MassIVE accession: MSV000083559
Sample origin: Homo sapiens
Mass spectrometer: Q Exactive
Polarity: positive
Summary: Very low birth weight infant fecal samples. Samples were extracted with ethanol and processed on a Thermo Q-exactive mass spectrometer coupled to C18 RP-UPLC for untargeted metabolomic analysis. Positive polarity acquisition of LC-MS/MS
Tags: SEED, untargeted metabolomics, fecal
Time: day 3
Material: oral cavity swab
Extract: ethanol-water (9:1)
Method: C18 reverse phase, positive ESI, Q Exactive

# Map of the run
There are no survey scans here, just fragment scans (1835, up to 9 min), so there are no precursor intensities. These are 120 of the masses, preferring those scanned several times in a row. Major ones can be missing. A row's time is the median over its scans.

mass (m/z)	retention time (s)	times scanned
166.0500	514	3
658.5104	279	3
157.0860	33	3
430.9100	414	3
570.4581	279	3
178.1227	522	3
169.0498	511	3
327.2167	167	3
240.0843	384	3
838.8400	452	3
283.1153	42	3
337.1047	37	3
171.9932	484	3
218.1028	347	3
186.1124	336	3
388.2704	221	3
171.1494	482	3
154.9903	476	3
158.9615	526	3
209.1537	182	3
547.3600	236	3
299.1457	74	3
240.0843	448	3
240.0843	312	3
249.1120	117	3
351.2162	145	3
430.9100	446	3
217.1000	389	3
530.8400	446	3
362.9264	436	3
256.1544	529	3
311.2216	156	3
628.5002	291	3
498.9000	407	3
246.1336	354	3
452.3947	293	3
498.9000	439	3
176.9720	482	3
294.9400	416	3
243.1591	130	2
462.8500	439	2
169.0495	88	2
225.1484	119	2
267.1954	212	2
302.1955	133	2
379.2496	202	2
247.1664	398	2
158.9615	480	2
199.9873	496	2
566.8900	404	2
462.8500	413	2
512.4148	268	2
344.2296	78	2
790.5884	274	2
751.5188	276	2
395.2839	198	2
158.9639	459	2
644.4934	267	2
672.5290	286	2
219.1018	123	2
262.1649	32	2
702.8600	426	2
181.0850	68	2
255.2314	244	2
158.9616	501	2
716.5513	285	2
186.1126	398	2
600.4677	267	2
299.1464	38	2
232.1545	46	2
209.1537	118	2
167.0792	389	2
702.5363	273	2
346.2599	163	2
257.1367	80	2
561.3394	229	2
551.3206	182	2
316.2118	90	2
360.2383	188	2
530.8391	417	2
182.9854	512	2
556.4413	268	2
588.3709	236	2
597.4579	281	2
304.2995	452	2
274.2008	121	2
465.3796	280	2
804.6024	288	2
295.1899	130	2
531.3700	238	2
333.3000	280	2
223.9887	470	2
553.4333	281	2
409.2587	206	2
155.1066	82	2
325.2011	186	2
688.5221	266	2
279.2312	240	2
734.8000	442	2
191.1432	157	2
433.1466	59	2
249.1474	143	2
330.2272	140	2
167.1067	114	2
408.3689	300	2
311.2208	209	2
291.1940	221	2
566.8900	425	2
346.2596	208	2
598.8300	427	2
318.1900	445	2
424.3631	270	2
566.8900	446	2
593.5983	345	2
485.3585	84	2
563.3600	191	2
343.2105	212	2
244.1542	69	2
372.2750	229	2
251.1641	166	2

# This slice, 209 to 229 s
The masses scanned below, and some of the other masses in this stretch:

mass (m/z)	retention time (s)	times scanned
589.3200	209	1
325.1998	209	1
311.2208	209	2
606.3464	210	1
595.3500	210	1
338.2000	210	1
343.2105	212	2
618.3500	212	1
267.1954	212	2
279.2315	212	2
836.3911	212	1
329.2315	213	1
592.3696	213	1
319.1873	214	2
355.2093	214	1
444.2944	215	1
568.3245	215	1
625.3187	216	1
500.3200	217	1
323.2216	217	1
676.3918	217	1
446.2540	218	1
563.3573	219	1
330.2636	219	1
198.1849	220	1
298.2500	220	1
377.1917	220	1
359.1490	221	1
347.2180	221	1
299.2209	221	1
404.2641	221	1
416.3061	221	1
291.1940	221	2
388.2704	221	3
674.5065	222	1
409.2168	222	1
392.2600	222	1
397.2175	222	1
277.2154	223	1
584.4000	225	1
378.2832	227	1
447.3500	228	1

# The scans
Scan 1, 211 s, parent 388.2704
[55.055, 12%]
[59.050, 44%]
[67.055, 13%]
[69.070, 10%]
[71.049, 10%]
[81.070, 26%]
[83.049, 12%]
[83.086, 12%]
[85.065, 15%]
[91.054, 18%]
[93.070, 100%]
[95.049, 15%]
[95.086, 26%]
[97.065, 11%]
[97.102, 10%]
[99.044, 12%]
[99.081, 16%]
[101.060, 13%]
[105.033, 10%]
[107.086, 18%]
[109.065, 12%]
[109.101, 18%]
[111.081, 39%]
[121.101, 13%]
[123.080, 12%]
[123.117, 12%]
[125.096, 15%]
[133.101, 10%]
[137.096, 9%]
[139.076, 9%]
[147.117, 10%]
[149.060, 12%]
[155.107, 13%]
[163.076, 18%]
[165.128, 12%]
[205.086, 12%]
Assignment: Likely formula C20H34O6 ([M+NH4]+, ion C20H38NO6+). Estimated probability 0.82.
Peak assignments:
55.055 C4H7+
59.050 C3H7O+
67.055 C5H7+
69.070 C5H9+
71.049 C4H7O+
81.070 C6H9+
83.049 C5H7O+
83.086 C6H11+
85.065 C5H9O+
91.054 C7H7+
93.070 C7H9+
95.049 C6H7O+
95.086 C7H11+
97.065 C6H9O+
97.102 C7H13+
99.044 C5H7O2+
99.081 C6H11O+
101.060 C5H9O2+
105.033 C7H5O+
107.086 C8H11+
109.065 C7H9O+
109.101 C8H13+
111.081 C7H11O+
121.101 C9H13+
123.117 C9H15+
125.096 C8H13O+
133.101 C10H13+
137.096 C9H13O+
139.076 C8H11O2+
147.117 C11H15+
149.060 C9H9O2+
155.107 C9H15O2+
163.076 C10H11O2+
165.128 C11H17O+
205.086 C12H13O3+

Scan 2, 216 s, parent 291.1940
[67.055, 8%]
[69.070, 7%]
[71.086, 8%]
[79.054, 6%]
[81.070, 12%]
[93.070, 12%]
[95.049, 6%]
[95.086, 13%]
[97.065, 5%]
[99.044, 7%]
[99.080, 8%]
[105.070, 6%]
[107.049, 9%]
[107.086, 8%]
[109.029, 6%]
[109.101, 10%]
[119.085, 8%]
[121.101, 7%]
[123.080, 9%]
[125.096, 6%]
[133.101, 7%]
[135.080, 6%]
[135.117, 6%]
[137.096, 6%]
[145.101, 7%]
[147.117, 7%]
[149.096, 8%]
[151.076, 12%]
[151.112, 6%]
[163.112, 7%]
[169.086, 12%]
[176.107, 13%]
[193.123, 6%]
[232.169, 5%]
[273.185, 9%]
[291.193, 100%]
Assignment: Composition C18H27O3+; not identified further. A better scan would help confirm this. Estimated probability 0.97.
Peak assignments:
67.055 C5H7+
69.070 C5H9+
71.086 C5H11+
79.054 C6H7+
81.070 C6H9+
93.070 C7H9+
95.049 C6H7O+
95.086 C7H11+
97.065 C6H9O+
99.044 C5H7O2+
99.080 C6H11O+
105.070 C8H9+
107.049 C7H7O+
107.086 C8H11+
109.029 C6H5O2+
109.101 C8H13+
119.085 C9H11+
121.101 C9H13+
125.096 C8H13O+
133.101 C10H13+
135.080 C9H11O+
135.117 C10H15+
137.096 C9H13O+
145.101 C11H13+
147.117 C11H15+
149.096 C10H13O+
151.076 C9H11O2+
151.112 C10H15O+
163.112 C11H15O+
169.086 C9H13O3+
193.123 C12H17O2+ loss of C6H10O
273.185 C18H25O2+ loss of H2O
291.193 C18H27O3+ precursor

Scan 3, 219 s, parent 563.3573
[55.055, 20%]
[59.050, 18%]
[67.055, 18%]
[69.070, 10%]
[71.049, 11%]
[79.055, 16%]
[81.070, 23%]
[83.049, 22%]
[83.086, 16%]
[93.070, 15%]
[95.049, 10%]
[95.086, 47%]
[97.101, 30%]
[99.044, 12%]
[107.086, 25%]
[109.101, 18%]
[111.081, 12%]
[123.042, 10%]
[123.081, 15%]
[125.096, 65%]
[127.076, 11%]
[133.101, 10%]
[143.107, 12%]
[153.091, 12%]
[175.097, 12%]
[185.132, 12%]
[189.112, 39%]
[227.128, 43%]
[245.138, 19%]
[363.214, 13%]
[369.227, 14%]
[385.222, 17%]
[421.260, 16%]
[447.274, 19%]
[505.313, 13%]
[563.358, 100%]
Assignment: Likely formula C30H52O8 ([M+Na]+, ion C30H52NaO8+). A better scan would help confirm this. Estimated probability 0.73.
Peak assignments:
55.055 C4H7+
59.050 C3H7O+
67.055 C5H7+
69.070 C5H9+
71.049 C4H7O+
79.055 C6H7+
81.070 C6H9+
83.049 C5H7O+
83.086 C6H11+
93.070 C7H9+
95.049 C6H7O+
95.086 C7H11+
97.101 C7H13+
99.044 C5H7O2+
107.086 C8H11+
109.101 C8H13+
111.081 C7H11O+
123.042 C5H8NaO2+
125.096 C8H13O+
127.076 C7H11O2+
133.101 C10H13+
143.107 C8H15O2+
153.091 C9H13O2+
175.097 C8H15O4+
185.132 C14H17+
189.112 C9H17O4+
227.128 C12H19O4+
447.274 C24H40NaO6+
563.358 C30H52NaO8+ precursor

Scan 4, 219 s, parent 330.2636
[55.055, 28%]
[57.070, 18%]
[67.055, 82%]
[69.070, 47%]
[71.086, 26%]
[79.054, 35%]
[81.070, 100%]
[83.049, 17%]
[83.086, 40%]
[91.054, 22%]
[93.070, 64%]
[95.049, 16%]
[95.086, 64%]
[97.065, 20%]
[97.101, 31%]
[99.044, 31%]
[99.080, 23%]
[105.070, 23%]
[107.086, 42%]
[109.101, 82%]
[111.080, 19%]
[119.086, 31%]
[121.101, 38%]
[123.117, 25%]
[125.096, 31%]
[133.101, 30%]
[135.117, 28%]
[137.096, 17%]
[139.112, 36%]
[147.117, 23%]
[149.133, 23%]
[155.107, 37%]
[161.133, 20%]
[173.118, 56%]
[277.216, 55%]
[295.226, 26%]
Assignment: Likely formula C18H32O4 ([M+NH4]+, ion C18H36NO4+). A better scan would help confirm this. Estimated probability 0.71.
Peak assignments:
55.055 C4H7+
57.070 C4H9+
67.055 C5H7+
69.070 C5H9+
71.086 C5H11+
79.054 C6H7+
81.070 C6H9+
83.049 C5H7O+
83.086 C6H11+
91.054 C7H7+
93.070 C7H9+
95.049 C6H7O+
95.086 C7H11+
97.065 C6H9O+
97.101 C7H13+
99.044 C5H7O2+
99.080 C6H11O+
105.070 C8H9+
107.086 C8H11+
109.101 C8H13+
111.080 C7H11O+
119.086 C9H11+
121.101 C9H13+
123.117 C9H15+
125.096 C8H13O+
133.101 C10H13+
135.117 C10H15+
137.096 C9H13O+
139.112 C9H15O+
147.117 C11H15+
149.133 C11H17+
155.107 C9H15O2+
161.133 C12H17+
173.118 C9H17O3+
277.216 C18H29O2+ loss of 2 H2O + NH3
295.226 C18H31O3+ loss of H2O + NH3

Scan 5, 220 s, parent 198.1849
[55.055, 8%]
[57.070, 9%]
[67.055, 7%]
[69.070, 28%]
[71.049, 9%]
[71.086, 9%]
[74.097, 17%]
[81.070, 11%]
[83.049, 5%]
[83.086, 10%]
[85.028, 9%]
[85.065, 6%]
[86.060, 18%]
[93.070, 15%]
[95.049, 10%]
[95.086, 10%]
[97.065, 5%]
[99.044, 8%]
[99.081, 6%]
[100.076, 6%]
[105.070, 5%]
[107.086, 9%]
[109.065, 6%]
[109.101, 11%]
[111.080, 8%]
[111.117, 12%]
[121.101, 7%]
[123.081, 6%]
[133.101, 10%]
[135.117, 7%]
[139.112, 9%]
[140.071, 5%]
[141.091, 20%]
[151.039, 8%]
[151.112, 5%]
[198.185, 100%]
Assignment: Likely formula C12H23NO ([M+H]+, ion C12H24NO+). Estimated probability 0.86.
Peak assignments:
55.055 C4H7+
57.070 C4H9+
67.055 C5H7+
69.070 C5H9+
71.049 C4H7O+
71.086 C5H11+
74.097 C4H12N+
81.070 C6H9+
83.049 C5H7O+
83.086 C6H11+
85.065 C5H9O+
86.060 C4H8NO+
93.070 C7H9+
95.049 C6H7O+
95.086 C7H11+
97.065 C6H9O+
99.081 C6H11O+ loss of C6H13N
100.076 C5H10NO+ loss of C7H14
105.070 C8H9+
107.086 C8H11+
109.101 C8H13+ loss of C4H11NO
111.080 C7H11O+ loss of C5H13N
111.117 C8H15+ loss of C4H9NO
121.101 C9H13+
135.117 C10H15+
139.112 C9H15O+ loss of C3H9N
198.185 C12H24NO+ precursor

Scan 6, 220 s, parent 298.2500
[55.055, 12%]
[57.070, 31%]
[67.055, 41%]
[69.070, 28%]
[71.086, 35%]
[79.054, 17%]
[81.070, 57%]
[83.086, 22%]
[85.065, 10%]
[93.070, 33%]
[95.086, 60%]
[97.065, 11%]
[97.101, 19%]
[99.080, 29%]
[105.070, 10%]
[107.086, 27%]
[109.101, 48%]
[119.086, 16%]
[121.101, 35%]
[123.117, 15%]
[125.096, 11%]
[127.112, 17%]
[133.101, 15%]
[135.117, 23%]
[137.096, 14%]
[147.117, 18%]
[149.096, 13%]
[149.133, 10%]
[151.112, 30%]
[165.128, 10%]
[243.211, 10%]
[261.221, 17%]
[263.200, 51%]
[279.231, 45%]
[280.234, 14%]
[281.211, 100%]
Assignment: Fragments with one fitting formula: 149.133 C11H17+, 147.117 C11H15+, 135.117 C10H15+, 133.101 C10H13+, 123.117 C9H15+, 121.101 C9H13+, 119.086 C9H11+, 109.101 C8H13+, 107.086 C8H11+, 105.070 C8H9+, 97.101 C7H13+, 95.086 C7H11+, 93.070 C7H9+, 83.086 C6H11+, 81.070 C6H9+, 79.054 C6H7+, 71.086 C5H11+, 69.070 C5H9+, 67.055 C5H7+, 57.070 C4H9+, 55.055 C4H7+. Tentative formulas, best first: C16H32N3O2+, score 0.13.

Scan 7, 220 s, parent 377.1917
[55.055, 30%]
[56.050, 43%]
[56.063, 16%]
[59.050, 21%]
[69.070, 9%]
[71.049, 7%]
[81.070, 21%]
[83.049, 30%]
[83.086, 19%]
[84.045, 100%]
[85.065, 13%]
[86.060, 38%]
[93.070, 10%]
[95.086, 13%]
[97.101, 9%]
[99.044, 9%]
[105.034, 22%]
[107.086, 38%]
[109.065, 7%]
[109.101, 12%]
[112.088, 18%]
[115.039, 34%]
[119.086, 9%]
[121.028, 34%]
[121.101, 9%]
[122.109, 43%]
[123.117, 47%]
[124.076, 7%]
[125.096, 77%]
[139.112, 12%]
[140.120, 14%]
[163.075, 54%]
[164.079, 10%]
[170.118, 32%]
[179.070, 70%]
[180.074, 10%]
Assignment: Fragments with one fitting formula: 123.117 C9H15+, 121.101 C9H13+, 119.086 C9H11+, 115.039 C5H7O3+, 109.101 C8H13+, 107.086 C8H11+, 97.101 C7H13+, 95.086 C7H11+, 93.070 C7H9+, 86.060 C4H8NO+, 84.045 C4H6NO+, 83.086 C6H11+, 81.070 C6H9+, 69.070 C5H9+, 59.050 C3H7O+, 56.050 C3H6N+, 55.055 C4H7+.

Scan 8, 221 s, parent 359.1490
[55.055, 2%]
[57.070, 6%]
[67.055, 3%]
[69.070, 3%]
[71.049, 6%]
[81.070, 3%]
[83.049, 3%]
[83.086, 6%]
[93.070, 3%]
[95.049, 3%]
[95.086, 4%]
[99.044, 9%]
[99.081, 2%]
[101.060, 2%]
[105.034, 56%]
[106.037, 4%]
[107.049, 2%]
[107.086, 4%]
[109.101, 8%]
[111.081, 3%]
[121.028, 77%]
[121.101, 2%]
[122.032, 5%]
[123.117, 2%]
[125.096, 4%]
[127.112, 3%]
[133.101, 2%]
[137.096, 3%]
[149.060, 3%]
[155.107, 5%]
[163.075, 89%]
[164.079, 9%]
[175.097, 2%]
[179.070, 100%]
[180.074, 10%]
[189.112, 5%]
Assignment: Likely formula C20H22O6 ([M+H]+, ion C20H23O6+). Estimated probability 0.99. Likely class: Benzene and substituted derivatives.
Peak assignments:
57.070 C4H9+
71.049 C4H7O+
83.086 C6H11+
95.086 C7H11+
99.044 C5H7O2+
105.034 C7H5O+
109.101 C8H13+
121.028 C7H5O2+
125.096 C8H13O+
155.107 C9H15O2+
163.075 C10H11O2+
179.070 C10H11O3+
189.112 C9H17O4+

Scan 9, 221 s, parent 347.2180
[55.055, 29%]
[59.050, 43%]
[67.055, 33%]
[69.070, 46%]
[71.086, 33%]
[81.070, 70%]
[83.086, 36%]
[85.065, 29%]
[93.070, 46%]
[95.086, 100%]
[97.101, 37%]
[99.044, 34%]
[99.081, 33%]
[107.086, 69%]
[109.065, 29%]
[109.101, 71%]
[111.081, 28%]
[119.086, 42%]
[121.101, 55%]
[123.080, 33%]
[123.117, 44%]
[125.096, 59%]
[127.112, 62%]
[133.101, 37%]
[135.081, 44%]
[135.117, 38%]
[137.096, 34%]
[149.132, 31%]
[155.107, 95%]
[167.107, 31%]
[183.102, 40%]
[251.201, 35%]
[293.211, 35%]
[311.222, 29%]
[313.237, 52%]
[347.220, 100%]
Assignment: Ion formula probably C19H32NaO4+. A better scan would help confirm this. Estimated probability 0.71.
Peak assignments:
55.055 C4H7+
59.050 C3H7O+
67.055 C5H7+
69.070 C5H9+
71.086 C5H11+
81.070 C6H9+
83.086 C6H11+
85.065 C5H9O+
93.070 C7H9+
95.086 C7H11+
97.101 C7H13+
99.044 C5H7O2+
99.081 C6H11O+
107.086 C8H11+
109.065 C7H9O+
109.101 C8H13+
111.081 C7H11O+
119.086 C9H11+
121.101 C9H13+
123.117 C9H15+
125.096 C8H13O+
127.112 C8H15O+
133.101 C10H13+
135.081 C9H11O+
135.117 C10H15+
137.096 C9H13O+
149.132 C11H17+
155.107 C9H15O2+
167.107 C10H15O2+
183.102 C10H15O3+
251.201 C16H27O2+ loss of C3H5NaO2
347.220 C19H32NaO4+ precursor

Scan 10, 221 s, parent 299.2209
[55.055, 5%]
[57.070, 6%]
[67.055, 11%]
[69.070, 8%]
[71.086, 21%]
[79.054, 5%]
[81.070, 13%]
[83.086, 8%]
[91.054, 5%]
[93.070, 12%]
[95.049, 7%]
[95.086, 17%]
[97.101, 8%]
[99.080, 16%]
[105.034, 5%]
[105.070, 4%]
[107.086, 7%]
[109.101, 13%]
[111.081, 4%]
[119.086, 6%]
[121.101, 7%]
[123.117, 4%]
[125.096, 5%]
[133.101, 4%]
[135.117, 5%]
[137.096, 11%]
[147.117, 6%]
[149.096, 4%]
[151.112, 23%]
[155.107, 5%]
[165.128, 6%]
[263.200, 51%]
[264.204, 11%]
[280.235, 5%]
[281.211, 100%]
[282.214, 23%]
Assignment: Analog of FA 18:2;O; mass difference +1.9793, +O -CH2. Ion C17H31O4+, neutral C17H30O4. The scaffold is a hypothesis.
Peak assignments:
55.055 C4H7+
57.070 C4H9+
67.055 C5H7+
69.070 C5H9+
71.086 C5H11+
79.054 C6H7+
81.070 C6H9+
83.086 C6H11+
91.054 C7H7+
93.070 C7H9+
95.049 C6H7O+
95.086 C7H11+
97.101 C7H13+
99.080 C6H11O+
105.070 C8H9+
107.086 C8H11+
109.101 C8H13+
111.081 C7H11O+
119.086 C9H11+
121.101 C9H13+
123.117 C9H15+
125.096 C8H13O+
133.101 C10H13+
135.117 C10H15+
137.096 C9H13O+
147.117 C11H15+
149.096 C10H13O+
151.112 C10H15O+
155.107 C9H15O2+
165.128 C11H17O+
263.200 C17H27O2+ loss of 2 H2O
281.211 C17H29O3+ loss of H2O

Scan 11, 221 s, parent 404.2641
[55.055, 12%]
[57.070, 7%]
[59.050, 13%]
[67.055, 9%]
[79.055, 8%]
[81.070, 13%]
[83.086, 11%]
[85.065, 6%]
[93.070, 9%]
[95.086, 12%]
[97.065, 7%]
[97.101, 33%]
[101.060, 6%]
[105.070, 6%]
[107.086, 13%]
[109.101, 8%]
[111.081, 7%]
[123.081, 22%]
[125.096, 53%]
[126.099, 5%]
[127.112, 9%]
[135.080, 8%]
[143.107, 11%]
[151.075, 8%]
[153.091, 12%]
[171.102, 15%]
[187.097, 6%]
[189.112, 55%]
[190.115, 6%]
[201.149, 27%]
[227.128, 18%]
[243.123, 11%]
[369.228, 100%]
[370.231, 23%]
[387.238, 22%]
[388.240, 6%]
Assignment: Likely formula C20H34O7 ([M+NH4]+, ion C20H38NO7+). Estimated probability 0.96.
Peak assignments:
55.055 C4H7+
57.070 C4H9+
59.050 C3H7O+
67.055 C5H7+
79.055 C6H7+
81.070 C6H9+
83.086 C6H11+
85.065 C5H9O+
93.070 C7H9+
95.086 C7H11+
97.065 C6H9O+
97.101 C7H13+
101.060 C5H9O2+
105.070 C8H9+
107.086 C8H11+
109.101 C8H13+
111.081 C7H11O+
125.096 C8H13O+
127.112 C8H15O+
135.080 C9H11O+
143.107 C8H15O2+
151.075 C9H11O2+
153.091 C9H13O2+
171.102 C9H15O3+
187.097 C9H15O4+
189.112 C9H17O4+
201.149 C11H21O3+
227.128 C12H19O4+
243.123 C12H19O5+
369.228 C20H33O6+ loss of H2O + NH3
387.238 C20H35O7+ loss of NH3

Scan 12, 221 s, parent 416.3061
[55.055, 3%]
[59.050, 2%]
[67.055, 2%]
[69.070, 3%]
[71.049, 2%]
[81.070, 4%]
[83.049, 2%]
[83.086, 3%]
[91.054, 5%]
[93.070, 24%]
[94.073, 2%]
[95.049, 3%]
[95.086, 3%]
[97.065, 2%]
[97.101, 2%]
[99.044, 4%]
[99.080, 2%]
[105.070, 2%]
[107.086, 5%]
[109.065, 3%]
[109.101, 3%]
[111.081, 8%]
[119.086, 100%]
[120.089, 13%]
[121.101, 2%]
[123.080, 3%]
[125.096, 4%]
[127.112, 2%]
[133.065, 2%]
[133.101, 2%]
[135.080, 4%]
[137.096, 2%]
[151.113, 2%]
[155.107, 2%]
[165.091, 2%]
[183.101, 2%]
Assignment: Fragments with one fitting formula: 119.086 C9H11+, 107.086 C8H11+, 93.070 C7H9+.

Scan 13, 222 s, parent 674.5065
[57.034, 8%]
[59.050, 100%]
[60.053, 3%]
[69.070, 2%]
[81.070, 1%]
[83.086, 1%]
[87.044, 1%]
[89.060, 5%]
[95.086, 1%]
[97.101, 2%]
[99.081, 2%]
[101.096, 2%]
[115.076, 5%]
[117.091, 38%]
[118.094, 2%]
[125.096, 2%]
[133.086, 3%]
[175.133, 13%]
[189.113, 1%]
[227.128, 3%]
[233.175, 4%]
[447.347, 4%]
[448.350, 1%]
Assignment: [M+NH4]+ of C33H68O12: PPG (11), CC(O)COC(C)COC(C)COC(C)COC(C)COC(C)COC(C)COC(C)COC(C)COC(C)COC(C)CO. Estimated probability 0.94. Likely class: Organooxygen compounds.
Peak assignments:
57.034 C3H5O+
59.050 C3H7O+
89.060 C4H9O2+ (*COC(C)CO)
115.076 C6H11O2+
117.091 C6H13O2+
175.133 C9H19O3+
Chance of each structure for C33H68O12 [M+NH4]+:
PPG (11), CC(O)COC(C)COC(C)COC(C)COC(C)COC(C)COC(C)COC(C)COC(C)COC(C)COC(C)CO: 0.94
not listed: 0.06

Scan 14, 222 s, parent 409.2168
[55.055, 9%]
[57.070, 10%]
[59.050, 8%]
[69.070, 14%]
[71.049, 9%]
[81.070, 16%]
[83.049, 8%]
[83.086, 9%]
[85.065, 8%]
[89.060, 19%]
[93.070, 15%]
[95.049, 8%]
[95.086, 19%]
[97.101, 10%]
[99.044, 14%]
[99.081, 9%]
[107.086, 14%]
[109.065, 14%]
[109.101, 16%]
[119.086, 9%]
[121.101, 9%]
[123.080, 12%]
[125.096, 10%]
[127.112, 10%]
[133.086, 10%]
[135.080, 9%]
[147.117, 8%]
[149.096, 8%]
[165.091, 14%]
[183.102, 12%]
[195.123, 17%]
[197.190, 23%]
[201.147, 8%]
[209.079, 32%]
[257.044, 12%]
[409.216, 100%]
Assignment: Appears at about the same time as scan 11, and the two masses fit one molecule, C20H34O7, as [M+NH4]+ there and [M+Na]+ here. From this scan alone: Fragments with one fitting formula: 147.117 C11H15+, 121.101 C9H13+, 119.086 C9H11+, 109.101 C8H13+, 107.086 C8H11+, 97.101 C7H13+, 95.086 C7H11+, 93.070 C7H9+, 89.060 C4H9O2+, 83.086 C6H11+, 81.070 C6H9+, 69.070 C5H9+, 59.050 C3H7O+, 57.070 C4H9+, 55.055 C4H7+.

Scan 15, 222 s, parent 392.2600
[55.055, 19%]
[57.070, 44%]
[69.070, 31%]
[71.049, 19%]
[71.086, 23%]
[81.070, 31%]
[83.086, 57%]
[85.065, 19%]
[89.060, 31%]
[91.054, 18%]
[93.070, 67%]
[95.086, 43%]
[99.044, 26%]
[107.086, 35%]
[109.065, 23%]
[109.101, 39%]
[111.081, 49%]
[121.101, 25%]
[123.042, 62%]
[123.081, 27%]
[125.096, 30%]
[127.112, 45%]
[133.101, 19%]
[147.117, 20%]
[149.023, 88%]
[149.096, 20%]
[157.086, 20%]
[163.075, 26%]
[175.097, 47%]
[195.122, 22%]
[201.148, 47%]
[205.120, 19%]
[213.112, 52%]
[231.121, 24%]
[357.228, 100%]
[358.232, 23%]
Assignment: Ion formula probably C19H38NO7+.
Peak assignments:
55.055 C4H7+
57.070 C4H9+
69.070 C5H9+
71.049 C4H7O+
71.086 C5H11+
81.070 C6H9+
83.086 C6H11+
85.065 C5H9O+
89.060 C4H9O2+
91.054 C7H7+
93.070 C7H9+
95.086 C7H11+
99.044 C5H7O2+
107.086 C8H11+
109.065 C7H9O+
109.101 C8H13+
111.081 C7H11O+
121.101 C9H13+
125.096 C8H13O+
127.112 C8H15O+
133.101 C10H13+
147.117 C11H15+
149.023 C8H5O3+
149.096 C10H13O+
157.086 C8H13O3+
163.075 C10H11O2+
175.097 C8H15O4+
195.122 C8H19O5+
201.148 C11H21O3+
213.112 C11H17O4+
231.121 C11H19O5+
357.228 C19H33O6+ loss of H2O + NH3

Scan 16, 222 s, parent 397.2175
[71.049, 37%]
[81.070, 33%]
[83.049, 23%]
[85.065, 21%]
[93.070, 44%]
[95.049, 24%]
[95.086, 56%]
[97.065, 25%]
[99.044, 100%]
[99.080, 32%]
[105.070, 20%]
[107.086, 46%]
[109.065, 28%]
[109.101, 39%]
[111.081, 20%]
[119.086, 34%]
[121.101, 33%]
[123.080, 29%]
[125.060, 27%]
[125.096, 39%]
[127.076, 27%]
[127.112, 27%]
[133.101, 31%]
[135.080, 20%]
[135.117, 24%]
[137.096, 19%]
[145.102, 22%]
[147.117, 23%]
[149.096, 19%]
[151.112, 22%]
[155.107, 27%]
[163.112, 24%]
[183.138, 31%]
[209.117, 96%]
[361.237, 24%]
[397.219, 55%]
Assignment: Fragments with one fitting formula: 147.117 C11H15+, 145.102 C11H13+, 135.117 C10H15+, 133.101 C10H13+, 121.101 C9H13+, 119.086 C9H11+, 109.101 C8H13+, 107.086 C8H11+, 105.070 C8H9+, 95.086 C7H11+, 93.070 C7H9+, 81.070 C6H9+.

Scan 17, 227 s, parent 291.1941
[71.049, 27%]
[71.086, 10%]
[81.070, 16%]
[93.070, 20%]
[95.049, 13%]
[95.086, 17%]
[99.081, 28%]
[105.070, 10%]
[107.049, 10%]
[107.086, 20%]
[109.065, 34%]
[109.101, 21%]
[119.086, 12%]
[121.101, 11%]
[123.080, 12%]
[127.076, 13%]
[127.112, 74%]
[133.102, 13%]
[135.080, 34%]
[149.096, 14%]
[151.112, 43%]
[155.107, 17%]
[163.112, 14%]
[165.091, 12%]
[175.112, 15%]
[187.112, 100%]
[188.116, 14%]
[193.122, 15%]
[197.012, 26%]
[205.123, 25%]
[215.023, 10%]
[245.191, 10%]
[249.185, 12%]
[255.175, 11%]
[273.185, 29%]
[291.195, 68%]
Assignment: Tentatively the lipid FA 18:4;O2 (C18H28O4, [M+H-H2O]+). Estimated probability 0.53.
Peak assignments:
71.049 C4H7O+
71.086 C5H11+
81.070 C6H9+
93.070 C7H9+
95.049 C6H7O+
95.086 C7H11+
99.081 C6H11O+
105.070 C8H9+
107.049 C7H7O+
107.086 C8H11+
109.065 C7H9O+
109.101 C8H13+
119.086 C9H11+
121.101 C9H13+
127.076 C7H11O2+
127.112 C8H15O+
133.102 C10H13+
135.080 C9H11O+
149.096 C10H13O+
151.112 C10H15O+
155.107 C9H15O2+
163.112 C11H15O+
165.091 C10H13O2+
175.112 C12H15O+
187.112 C13H15O+
193.122 C12H17O2+ loss of C6H10O
205.123 C13H17O2+ loss of C5H10O
245.191 C17H25O+ loss of CH2O2
249.185 C16H25O2+ loss of C2H2O
255.175 C18H23O+ loss of 2 H2O
273.185 C18H25O2+ loss of H2O
291.195 C18H27O3+ precursor

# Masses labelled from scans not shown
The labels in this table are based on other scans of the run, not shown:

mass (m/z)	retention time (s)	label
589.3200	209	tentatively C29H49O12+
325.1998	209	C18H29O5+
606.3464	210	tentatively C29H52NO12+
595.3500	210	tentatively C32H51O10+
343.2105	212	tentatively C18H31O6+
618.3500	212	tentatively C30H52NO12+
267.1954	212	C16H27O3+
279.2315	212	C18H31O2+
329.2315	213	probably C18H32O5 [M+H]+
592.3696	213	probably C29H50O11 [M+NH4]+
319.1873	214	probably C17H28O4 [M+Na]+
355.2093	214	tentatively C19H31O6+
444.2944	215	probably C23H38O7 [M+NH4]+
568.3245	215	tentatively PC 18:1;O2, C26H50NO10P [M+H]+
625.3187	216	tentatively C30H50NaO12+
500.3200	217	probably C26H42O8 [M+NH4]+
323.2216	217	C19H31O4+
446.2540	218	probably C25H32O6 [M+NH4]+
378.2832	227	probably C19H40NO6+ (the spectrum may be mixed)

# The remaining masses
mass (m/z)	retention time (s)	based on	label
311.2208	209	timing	probably [M+H-H2O]+ of the molecule that gives 329.2315 (C18H32O5)
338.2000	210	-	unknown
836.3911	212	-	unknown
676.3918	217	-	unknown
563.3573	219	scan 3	probably C30H52O8 [M+Na]+
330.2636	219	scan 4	probably C18H32O4 [M+NH4]+
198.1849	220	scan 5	probably C12H23NO [M+H]+
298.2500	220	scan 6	unknown
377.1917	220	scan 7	unknown
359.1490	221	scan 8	probably C20H22O6 [M+H]+
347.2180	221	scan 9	tentatively C19H32NaO4+
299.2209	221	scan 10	C17H31O4+
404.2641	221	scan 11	probably C20H34O7 [M+NH4]+
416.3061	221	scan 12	unknown
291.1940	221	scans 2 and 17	tentatively FA 18:4;O2, C18H28O4 [M+H-H2O]+
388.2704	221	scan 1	probably C20H34O6 [M+NH4]+
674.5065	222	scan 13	PPG (11), C33H68O12 [M+NH4]+, usually a lab contaminant
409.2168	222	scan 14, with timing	probably [M+Na]+ of the molecule that gives 404.2641 (C20H34O7)
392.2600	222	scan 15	tentatively C19H38NO7+
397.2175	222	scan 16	unknown
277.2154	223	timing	probably [M+H-2H2O]+ of the molecule that gives 330.2636 (C18H32O4)
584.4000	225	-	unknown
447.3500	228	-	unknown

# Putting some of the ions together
- At 213 s, 2 masses probably come from one molecule, C18H32O5: 329.2315 [M+H]+ and 311.2208 [M+H-H2O]+.
- At 219 s, 2 masses probably come from one molecule, C18H32O4: 330.2636 [M+NH4]+ and 277.2154 [M+H-2H2O]+.
- At 221 s, 2 masses probably come from one molecule, C20H34O7: 404.2641 [M+NH4]+ and 409.2168 [M+Na]+.